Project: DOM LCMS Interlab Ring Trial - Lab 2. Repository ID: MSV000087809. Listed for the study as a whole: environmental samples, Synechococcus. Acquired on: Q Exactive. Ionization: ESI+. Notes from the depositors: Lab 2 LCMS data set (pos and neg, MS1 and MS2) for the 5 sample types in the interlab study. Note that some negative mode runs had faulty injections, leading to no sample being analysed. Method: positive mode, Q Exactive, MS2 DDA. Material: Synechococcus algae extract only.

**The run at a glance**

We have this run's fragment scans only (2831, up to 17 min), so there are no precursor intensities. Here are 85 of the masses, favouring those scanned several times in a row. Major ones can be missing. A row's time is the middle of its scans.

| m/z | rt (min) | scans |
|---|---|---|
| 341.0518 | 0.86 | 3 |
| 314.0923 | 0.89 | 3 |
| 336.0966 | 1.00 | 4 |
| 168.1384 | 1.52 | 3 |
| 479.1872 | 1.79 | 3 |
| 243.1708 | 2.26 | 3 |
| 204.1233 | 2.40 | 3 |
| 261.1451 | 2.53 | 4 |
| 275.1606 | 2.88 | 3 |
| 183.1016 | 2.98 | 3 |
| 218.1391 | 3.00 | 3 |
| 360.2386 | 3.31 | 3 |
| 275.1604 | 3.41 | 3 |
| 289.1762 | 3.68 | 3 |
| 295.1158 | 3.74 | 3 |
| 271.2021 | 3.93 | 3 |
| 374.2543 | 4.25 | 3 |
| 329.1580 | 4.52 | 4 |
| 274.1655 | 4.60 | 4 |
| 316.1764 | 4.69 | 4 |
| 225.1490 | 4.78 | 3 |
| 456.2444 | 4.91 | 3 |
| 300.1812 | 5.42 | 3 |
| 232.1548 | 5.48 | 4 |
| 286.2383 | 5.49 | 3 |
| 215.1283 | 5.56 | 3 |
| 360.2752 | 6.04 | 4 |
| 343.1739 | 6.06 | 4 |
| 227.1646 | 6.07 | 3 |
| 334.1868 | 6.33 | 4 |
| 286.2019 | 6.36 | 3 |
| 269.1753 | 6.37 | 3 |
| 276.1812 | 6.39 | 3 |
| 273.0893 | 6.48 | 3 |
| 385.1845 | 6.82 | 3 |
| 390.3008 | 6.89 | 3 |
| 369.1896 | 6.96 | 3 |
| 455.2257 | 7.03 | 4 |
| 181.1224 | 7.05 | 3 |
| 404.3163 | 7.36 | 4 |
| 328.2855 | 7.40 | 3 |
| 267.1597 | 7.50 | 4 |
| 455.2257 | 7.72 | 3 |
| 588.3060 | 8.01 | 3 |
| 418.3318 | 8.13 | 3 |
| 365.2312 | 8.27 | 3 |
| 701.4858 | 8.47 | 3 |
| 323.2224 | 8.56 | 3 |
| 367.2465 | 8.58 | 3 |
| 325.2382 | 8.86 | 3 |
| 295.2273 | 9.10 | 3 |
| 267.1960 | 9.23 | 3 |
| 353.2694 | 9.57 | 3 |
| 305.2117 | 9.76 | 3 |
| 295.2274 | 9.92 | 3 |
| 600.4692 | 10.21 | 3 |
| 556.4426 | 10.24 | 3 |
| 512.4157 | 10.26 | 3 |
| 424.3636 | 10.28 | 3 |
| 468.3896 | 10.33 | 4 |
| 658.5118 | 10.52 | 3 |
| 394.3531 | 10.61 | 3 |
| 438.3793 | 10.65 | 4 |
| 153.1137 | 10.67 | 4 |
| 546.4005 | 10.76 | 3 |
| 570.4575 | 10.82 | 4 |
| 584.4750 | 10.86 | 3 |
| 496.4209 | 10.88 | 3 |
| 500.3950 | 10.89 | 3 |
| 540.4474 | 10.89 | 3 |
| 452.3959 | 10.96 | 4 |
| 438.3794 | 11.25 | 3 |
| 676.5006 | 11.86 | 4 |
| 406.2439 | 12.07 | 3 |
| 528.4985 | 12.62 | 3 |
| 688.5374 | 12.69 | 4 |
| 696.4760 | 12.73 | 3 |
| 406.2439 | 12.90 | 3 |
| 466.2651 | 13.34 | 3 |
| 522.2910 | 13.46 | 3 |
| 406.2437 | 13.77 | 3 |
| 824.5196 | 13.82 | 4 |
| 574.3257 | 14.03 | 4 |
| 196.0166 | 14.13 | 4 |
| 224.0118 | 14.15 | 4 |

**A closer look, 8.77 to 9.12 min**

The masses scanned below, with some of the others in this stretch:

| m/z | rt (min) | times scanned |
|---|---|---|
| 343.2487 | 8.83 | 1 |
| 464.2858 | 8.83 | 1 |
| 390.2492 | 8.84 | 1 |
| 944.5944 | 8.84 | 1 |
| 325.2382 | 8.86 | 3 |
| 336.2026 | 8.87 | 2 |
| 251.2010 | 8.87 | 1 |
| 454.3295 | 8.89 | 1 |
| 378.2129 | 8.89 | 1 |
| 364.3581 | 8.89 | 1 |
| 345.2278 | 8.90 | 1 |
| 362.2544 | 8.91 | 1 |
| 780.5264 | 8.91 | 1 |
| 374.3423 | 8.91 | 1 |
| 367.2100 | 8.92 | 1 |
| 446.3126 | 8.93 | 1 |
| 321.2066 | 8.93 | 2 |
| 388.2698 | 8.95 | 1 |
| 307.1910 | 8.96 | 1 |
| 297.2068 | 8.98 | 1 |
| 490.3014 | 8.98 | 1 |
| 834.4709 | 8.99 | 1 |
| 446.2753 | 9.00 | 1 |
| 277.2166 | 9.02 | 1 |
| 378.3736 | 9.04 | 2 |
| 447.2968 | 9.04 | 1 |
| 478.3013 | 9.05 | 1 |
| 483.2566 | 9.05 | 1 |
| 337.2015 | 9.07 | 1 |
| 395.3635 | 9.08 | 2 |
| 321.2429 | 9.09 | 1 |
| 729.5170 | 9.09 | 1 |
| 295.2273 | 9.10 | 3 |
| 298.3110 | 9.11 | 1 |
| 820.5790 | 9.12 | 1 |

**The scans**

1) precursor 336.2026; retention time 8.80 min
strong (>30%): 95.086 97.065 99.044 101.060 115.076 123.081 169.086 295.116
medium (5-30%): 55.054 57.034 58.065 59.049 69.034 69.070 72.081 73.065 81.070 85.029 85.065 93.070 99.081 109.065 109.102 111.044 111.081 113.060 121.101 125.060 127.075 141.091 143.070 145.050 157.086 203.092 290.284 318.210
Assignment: Ion C15H30NO7+, likely [M+NH4]+ of C15H26O7; structure open.

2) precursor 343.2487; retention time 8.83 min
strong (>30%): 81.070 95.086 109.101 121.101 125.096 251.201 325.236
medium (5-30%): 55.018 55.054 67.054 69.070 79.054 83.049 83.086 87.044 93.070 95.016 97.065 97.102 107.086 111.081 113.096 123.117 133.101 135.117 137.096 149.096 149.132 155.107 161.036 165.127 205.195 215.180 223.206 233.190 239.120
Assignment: Fragments: 325.236 C19H33O4+, 251.201 C16H27O2+, 95.086 C7H11+. Ion C19H35O5+, likely [M+H]+ of C19H34O5; structure open.

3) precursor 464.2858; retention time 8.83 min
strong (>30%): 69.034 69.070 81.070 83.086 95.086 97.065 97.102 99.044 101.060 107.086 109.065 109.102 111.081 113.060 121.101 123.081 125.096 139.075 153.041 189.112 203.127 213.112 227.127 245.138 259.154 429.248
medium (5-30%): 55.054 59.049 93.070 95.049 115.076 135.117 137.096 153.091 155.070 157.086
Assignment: Tentative composition C22H42NO9+.

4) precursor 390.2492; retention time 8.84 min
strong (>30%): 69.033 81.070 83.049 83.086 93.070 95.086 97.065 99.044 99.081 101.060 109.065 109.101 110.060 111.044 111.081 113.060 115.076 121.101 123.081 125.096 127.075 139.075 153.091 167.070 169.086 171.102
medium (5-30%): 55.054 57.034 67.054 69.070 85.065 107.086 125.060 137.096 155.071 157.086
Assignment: Tentative composition C19H36NO7+.

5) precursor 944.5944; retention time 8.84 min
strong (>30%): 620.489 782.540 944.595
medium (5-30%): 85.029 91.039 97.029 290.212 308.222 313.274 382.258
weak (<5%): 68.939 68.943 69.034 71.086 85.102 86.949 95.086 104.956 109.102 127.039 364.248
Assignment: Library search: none. No confident formula. Mass differences fit C6H10O5 to 782.540, C12H20O10 to 620.489. By mass alone: 97.029 C5H5O2+, 91.039 C3H7O3+, 85.029 C4H5O2+.

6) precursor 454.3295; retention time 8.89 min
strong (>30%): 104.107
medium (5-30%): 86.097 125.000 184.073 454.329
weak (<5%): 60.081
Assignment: Probably LPC O-14:0, C22H48NO6P, as [M+H]+.

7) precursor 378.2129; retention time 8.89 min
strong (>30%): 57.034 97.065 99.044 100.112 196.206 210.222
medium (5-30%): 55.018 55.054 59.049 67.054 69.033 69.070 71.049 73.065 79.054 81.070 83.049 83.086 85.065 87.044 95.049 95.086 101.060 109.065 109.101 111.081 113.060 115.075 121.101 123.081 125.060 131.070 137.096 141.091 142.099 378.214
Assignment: Tentative composition C17H32NO8+. A better scan would help confirm this.

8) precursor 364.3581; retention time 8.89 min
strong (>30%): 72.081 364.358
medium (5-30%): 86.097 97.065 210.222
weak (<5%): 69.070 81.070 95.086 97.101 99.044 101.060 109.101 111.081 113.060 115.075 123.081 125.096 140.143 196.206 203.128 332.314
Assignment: Ion formula C24H46NO+; adduct and structure open.
Possible structures for C24H47NO2 [M+H-H2O]+ (probability): 3-methyl-2-[[(Z)-octadec-9-enyl]amino]pentanoic acid, CCCCCCCCC=CCCCCCCCCNC(C(=O)O)C(C)CC (8%); 4-methyl-2-[[(Z)-octadec-9-enyl]amino]pentanoic acid, CCCCCCCCC=CCCCCCCCCNC(CC(C)C)C(=O)O (5%); not listed (87%)

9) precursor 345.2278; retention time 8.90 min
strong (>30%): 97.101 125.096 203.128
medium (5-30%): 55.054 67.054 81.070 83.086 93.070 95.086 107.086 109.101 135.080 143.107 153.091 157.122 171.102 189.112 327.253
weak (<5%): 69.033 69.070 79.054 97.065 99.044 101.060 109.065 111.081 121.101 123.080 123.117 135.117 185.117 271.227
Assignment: Ion C18H33O6+, likely [M+H]+ of C18H32O6; structure open.

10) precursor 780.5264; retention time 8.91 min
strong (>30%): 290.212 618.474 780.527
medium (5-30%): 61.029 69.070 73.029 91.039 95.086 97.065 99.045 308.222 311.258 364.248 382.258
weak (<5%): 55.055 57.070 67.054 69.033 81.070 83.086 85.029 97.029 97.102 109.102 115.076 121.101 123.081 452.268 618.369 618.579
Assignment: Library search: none. No confident formula. Mass differences fit C6H10O5 to 618.474. By mass alone: 99.045 C5H7O2+, 95.086 C7H11+, 91.039 C3H7O3+, 69.070 C5H9+, 61.029 C2H5O2+.

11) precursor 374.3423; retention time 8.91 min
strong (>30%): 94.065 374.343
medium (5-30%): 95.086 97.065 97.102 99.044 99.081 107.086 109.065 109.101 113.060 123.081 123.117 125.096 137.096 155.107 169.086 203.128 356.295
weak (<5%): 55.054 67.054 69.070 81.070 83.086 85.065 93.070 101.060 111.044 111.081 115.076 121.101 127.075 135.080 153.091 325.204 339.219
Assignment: Peaks explained: 109.101 C8H13+, 97.065 C6H9O+, 94.065 C6H8N+. Ion C25H44NO+, likely [M+H]+ of C25H43NO; structure open.
Possible structures for C25H43NO [M+H]+ (probability): N-phenylnonadecanamide, CCCCCCCCCCCCCCCCCCC(=O)Nc1ccccc1 (in silico) (12%); not listed (88%)

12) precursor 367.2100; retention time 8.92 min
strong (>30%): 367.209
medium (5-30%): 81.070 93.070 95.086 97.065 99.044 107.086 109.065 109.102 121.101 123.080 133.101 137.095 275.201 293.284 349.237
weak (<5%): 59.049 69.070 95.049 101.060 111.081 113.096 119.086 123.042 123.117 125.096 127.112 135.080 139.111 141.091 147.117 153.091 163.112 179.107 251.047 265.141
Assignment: Comes out with scan 9, and together they fit one molecule, C18H32O6, as [M+H]+ there and [M+Na]+ here. That would make the ion C18H32NaO6+.

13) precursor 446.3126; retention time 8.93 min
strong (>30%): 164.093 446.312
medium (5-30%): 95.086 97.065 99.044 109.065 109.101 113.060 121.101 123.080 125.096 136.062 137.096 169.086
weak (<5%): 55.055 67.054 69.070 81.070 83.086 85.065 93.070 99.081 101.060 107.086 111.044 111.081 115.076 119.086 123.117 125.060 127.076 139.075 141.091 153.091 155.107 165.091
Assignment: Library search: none. Ranked ion formulas (unconfirmed): C24H40N5O3+ 0.14. By mass alone: 164.093 C7H10N5+, 136.062 C5H6N5+, 113.060 C6H9O2+, 99.044 C5H7O2+, 97.065 C6H9O+.

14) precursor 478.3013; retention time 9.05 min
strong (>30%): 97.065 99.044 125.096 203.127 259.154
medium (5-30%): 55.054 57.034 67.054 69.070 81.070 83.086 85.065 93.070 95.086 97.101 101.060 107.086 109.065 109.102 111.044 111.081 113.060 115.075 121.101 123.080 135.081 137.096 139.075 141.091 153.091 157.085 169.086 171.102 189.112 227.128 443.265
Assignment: Ion C23H44NO9+, likely [M+NH4]+ of C23H40O9; structure open.

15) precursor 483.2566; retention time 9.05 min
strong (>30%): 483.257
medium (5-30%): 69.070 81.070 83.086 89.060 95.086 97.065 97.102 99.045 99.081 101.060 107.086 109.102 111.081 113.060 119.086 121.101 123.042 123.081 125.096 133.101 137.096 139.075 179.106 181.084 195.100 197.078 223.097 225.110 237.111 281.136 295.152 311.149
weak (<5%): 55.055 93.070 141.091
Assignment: Appears at about the same time as scan 14, and together they fit one molecule, C23H40O9, as [M+NH4]+ there and [M+Na]+ here. The ion is then C23H40NaO9+.

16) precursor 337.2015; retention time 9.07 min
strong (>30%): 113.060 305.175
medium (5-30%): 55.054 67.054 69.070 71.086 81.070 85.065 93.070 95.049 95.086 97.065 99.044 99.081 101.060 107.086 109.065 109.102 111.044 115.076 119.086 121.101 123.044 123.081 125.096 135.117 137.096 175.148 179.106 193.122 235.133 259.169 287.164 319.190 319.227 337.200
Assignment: Assigned ions: 305.175 C18H25O4+, 113.060 C6H9O2+. Tentative composition C19H29O5+.

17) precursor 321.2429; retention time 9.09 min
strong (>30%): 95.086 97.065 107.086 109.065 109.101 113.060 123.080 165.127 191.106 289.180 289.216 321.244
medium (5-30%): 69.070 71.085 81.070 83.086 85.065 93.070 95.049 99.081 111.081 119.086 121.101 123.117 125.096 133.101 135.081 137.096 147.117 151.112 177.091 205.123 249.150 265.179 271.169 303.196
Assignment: Fragment formulas: 289.216 C19H29O2+, 113.060 C6H9O2+. Ion C20H33O3+, likely [M+H]+ of C20H32O3; structure open.

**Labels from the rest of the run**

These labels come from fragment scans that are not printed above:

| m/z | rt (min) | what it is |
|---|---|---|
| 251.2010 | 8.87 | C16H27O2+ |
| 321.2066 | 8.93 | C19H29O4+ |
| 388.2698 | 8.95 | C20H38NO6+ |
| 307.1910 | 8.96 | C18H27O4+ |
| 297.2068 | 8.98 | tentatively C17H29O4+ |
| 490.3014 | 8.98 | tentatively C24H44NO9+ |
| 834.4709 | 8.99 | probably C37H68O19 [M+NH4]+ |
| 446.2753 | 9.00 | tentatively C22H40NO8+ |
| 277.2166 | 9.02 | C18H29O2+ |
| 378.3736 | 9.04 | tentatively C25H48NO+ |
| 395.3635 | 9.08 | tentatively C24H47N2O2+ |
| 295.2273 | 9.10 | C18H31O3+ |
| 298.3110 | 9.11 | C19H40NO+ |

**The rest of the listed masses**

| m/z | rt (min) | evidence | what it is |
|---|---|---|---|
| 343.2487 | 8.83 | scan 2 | probably C19H34O5 [M+H]+ |
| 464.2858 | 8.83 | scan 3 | tentatively C22H42NO9+ |
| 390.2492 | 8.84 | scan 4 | tentatively C19H36NO7+ |
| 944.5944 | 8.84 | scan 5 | unassigned |
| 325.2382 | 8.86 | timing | probably [M+H-H2O]+ of the molecule that gives 343.2487 (C19H34O5) |
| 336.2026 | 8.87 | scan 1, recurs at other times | probably C15H26O7 [M+NH4]+ (perhaps background, or a peak's tail) |
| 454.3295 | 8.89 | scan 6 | likely LPC O-14:0, C22H48NO6P [M+H]+ |
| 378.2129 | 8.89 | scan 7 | tentatively C17H32NO8+ |
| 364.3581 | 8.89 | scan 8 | C24H46NO+ |
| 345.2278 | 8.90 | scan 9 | probably C18H32O6 [M+H]+ |
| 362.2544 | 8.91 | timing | probably [M+NH4]+ of the molecule that gives 345.2278 (C18H32O6) |
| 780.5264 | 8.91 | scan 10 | unassigned |
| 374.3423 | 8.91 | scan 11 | probably C25H43NO [M+H]+ |
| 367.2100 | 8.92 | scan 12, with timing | probably [M+Na]+ of the molecule that gives 345.2278 (C18H32O6) |
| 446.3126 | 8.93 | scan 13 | unassigned |
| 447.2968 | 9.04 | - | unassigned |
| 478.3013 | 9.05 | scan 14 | probably C23H40O9 [M+NH4]+ |
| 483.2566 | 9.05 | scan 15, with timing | probably [M+Na]+ of the molecule that gives 478.3013 (C23H40O9) |
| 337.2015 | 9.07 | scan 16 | tentatively C19H29O5+ |
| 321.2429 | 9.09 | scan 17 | probably C20H32O3 [M+H]+ |
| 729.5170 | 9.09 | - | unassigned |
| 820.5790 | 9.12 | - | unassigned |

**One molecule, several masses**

- At 8.83 min, 2 masses probably come from one molecule, C19H34O5: 343.2487 [M+H]+ and 325.2382 [M+H-H2O]+.
- At 8.90 min, 3 masses probably come from one molecule, C18H32O6: 345.2278 [M+H]+, 367.2100 [M+Na]+ and 362.2544 [M+NH4]+.
- At 9.05 min, 2 masses probably come from one molecule, C23H40O9: 478.3013 [M+NH4]+ and 483.2566 [M+Na]+.